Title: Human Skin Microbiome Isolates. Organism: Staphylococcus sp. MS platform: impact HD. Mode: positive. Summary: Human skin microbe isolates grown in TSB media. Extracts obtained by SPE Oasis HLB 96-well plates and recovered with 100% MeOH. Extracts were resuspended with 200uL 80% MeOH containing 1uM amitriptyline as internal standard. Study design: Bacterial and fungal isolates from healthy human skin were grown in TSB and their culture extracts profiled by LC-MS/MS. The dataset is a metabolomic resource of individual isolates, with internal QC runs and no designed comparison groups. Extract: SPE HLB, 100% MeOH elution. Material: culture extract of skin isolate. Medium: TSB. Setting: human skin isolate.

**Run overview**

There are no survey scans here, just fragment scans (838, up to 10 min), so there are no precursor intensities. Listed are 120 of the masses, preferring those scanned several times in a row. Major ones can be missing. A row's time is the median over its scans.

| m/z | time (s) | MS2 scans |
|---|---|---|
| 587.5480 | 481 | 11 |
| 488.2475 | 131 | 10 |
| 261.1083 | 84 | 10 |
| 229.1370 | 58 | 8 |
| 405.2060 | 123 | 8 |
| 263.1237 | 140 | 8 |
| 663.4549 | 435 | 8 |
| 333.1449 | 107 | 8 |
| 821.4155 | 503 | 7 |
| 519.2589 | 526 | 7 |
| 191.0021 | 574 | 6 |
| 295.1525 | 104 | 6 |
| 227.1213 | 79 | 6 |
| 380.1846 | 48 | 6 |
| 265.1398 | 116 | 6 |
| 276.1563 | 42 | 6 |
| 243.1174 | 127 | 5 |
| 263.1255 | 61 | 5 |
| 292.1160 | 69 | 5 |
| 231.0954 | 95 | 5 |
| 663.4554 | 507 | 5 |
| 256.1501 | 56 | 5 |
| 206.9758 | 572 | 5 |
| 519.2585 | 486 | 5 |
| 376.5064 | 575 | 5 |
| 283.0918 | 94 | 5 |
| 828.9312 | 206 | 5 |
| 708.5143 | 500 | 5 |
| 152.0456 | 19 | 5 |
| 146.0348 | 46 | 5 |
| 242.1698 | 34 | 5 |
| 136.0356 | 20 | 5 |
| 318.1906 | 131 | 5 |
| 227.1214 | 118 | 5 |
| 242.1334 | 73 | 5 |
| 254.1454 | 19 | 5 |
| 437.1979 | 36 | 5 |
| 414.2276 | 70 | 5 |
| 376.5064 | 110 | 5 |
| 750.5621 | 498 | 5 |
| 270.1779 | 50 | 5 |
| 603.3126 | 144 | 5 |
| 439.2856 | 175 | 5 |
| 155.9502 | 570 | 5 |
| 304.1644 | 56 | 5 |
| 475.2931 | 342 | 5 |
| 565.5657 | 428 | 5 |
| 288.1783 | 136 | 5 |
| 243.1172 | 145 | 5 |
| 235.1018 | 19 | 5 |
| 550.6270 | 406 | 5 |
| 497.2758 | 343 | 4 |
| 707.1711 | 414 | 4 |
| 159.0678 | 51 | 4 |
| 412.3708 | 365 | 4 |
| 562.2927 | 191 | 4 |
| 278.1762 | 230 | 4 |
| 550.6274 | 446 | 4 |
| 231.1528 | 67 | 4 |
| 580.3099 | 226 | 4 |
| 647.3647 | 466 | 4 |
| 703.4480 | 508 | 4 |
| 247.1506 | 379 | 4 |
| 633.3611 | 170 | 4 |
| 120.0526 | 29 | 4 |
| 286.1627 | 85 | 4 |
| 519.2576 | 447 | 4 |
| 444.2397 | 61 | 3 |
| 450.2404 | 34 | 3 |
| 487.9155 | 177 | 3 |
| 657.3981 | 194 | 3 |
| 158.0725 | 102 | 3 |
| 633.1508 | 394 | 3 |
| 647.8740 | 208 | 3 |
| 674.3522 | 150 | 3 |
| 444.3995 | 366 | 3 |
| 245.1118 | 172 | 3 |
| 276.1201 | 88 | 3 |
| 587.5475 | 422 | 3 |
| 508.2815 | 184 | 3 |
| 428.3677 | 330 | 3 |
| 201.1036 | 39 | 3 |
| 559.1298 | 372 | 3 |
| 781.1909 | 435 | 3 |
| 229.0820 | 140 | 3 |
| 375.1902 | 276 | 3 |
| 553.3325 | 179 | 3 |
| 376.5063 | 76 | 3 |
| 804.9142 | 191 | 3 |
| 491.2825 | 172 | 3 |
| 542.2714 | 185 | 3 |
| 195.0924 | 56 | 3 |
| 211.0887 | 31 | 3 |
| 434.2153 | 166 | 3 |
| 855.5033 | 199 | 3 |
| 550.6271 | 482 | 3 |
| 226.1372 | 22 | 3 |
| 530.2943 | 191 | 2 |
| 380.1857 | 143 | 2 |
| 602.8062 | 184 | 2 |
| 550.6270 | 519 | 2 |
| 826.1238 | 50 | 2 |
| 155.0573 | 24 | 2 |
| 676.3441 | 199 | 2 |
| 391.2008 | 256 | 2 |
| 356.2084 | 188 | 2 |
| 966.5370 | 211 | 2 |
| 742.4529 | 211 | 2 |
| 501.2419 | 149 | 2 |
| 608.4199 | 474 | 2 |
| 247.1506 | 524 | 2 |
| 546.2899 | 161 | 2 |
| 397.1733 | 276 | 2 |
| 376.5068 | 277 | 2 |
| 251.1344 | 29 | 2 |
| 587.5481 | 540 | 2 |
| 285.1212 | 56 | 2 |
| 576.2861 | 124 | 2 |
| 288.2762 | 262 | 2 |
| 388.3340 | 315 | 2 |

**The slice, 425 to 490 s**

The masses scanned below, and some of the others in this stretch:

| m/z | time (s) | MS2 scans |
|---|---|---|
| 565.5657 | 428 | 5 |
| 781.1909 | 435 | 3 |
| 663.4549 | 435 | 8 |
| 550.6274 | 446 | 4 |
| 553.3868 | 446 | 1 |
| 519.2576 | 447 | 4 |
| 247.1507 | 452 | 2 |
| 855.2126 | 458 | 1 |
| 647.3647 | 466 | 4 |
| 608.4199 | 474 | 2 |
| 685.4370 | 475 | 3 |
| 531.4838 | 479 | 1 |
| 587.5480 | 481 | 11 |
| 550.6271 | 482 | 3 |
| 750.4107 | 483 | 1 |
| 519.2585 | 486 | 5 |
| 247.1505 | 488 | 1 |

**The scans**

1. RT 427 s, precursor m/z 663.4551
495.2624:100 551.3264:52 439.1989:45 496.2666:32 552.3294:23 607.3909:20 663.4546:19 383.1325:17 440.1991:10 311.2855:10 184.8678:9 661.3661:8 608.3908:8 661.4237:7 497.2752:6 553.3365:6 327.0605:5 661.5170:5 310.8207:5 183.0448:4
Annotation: The ion is C42H64O4P+. A better scan would help confirm this.

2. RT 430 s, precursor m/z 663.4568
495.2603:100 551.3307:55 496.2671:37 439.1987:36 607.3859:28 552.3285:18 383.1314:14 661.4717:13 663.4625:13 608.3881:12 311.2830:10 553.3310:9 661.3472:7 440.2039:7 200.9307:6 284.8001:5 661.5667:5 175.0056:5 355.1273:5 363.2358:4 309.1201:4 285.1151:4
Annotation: The ion is C42H64O4P+. A better scan would help confirm this. Much of the strong signal is not assigned to this ion.

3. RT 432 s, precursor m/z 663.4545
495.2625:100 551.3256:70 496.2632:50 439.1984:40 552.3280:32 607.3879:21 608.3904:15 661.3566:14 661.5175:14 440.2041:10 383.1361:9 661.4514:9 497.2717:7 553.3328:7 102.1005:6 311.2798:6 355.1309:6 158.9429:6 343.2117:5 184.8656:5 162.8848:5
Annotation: The ion is C42H64O4P+. A better scan would help confirm this.

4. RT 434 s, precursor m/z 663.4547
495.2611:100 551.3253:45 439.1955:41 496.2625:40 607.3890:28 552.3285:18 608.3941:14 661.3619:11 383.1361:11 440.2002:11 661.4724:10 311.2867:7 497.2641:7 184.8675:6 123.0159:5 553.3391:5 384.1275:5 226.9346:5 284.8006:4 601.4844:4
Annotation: The ion is C42H64O4P+. A better scan would help confirm this.

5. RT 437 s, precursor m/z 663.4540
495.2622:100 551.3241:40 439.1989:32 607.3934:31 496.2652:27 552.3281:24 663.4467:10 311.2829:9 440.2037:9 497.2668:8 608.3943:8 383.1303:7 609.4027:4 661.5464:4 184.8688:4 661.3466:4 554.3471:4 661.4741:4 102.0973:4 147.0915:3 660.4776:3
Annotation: The ion is C42H64O4P+. A better scan would help confirm this.

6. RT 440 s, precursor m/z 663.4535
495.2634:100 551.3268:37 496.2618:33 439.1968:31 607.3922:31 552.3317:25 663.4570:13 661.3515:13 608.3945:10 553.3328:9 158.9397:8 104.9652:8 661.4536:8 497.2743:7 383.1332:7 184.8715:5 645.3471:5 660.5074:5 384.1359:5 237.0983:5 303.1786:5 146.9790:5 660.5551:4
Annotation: The ion is C42H64O4P+. A better scan would help confirm this.

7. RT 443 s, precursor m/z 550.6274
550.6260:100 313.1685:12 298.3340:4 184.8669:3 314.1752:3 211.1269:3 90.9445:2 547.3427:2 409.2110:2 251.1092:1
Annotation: Likely inorganic or metal-containing ion. A better scan would help confirm this. (p = 0.78)

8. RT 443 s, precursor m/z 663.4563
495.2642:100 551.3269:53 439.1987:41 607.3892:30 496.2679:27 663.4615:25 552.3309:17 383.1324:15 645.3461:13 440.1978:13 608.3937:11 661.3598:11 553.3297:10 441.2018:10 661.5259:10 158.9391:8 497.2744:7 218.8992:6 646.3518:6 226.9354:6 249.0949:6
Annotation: Tris(2,4-di-tert-butylphenyl)phosphate, CC(C)(C)c1ccc(OP(=O)(Oc2ccc(C(C)(C)C)cc2C(C)(C)C)Oc2ccc(C(C)(C)C)cc2C(C)(C)C)c(C(C)(C)C)c1; C42H63O4P, [M+H]+. No standard was run. A better scan would help confirm this. (p = 0.93).
Annotated peaks:
  m/z 663.4615 C42H64O4P+ precursor
  m/z 607.3892 C38H56O4P+ (loss of C4H8)
  m/z 551.3269 C34H48O4P+
  m/z 495.2642 C30H40O4P+
Structure candidates for C42H63O4P [M+H]+, most likely first:
  Tris(2,4-di-tert-butylphenyl)phosphate, CC(C)(C)c1ccc(OP(=O)(Oc2ccc(C(C)(C)C)cc2C(C)(C)C)Oc2ccc(C(C)(C)C)cc2C(C)(C)C)c(C(C)(C)C)c1 (0.93)
  none of these (0.07)

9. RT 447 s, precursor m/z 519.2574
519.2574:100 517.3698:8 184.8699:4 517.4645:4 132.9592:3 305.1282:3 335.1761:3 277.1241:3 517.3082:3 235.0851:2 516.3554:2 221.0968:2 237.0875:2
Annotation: Ion formula probably C27H34F3N4O3+. A better scan would help confirm this.

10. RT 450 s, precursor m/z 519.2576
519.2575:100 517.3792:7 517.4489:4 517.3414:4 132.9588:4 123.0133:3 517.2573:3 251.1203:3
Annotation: Ion formula probably C27H34F3N4O3+. A better scan would help confirm this.

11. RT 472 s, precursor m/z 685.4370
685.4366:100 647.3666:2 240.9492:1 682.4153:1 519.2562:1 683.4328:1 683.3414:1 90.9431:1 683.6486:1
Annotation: The ion is C42H63NaO4P+. This ion alone may not settle the call.

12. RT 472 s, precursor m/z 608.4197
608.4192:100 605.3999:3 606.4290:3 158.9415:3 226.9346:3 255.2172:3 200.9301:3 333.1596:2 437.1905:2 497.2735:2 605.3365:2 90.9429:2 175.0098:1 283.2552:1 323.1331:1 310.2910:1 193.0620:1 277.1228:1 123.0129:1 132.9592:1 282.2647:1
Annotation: Ion formula probably C31H64NO6P2+. A better scan would help confirm this.

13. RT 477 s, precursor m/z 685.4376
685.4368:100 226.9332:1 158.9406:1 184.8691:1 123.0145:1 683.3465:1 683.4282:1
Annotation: The ion is C42H63NaO4P+. This ion alone may not settle the call.

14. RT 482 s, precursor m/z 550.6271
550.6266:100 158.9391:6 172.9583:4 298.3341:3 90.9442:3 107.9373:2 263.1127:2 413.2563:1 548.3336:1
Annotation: Likely inorganic or metal-containing ion. A better scan would help confirm this. (p = 0.78)

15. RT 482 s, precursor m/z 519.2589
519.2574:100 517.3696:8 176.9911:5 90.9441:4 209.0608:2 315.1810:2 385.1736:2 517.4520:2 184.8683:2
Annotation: Ion formula probably C27H34F3N4O3+.

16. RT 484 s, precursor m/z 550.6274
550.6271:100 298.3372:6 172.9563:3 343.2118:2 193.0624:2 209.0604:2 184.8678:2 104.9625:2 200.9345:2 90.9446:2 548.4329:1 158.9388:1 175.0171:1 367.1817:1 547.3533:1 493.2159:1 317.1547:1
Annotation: Likely inorganic or metal-containing ion. A better scan would help confirm this. (p = 0.78)

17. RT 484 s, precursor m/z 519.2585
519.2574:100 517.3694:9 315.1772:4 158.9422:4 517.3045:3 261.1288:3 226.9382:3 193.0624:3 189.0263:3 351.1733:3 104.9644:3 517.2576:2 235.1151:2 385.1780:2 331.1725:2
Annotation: Ion formula probably C27H34F3N4O3+. A better scan would help confirm this.

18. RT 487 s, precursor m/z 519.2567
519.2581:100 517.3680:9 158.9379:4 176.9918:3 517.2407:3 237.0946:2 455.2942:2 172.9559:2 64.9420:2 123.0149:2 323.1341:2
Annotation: Ion formula probably C27H34F3N4O3+. A better scan would help confirm this.

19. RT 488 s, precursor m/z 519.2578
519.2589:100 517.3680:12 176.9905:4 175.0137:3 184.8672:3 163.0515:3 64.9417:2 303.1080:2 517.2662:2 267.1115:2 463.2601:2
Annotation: Ion formula probably C27H34F3N4O3+. A better scan would help confirm this.

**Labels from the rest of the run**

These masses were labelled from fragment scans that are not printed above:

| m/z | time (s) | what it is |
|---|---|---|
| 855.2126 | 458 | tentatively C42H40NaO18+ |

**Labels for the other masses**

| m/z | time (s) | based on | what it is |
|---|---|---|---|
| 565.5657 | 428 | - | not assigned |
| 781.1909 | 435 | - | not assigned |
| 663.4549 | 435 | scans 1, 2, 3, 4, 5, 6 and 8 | likely Tris(2,4-di-tert-butylphenyl)phosphate, C42H63O4P [M+H]+, usually a lab contaminant |
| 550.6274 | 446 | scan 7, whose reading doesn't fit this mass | not assigned |
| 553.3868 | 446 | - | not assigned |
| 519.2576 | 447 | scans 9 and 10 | tentatively C27H34F3N4O3+ |
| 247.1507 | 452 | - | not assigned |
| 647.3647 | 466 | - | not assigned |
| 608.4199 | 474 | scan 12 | tentatively C31H64NO6P2+ |
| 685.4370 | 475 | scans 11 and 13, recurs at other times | probably C42H63NaO4P+ (perhaps background, or a peak's tail) |
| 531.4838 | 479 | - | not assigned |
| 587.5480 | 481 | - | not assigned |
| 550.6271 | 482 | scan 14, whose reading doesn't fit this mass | not assigned |
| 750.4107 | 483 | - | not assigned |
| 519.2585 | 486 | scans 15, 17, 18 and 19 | tentatively C27H34F3N4O3+ |
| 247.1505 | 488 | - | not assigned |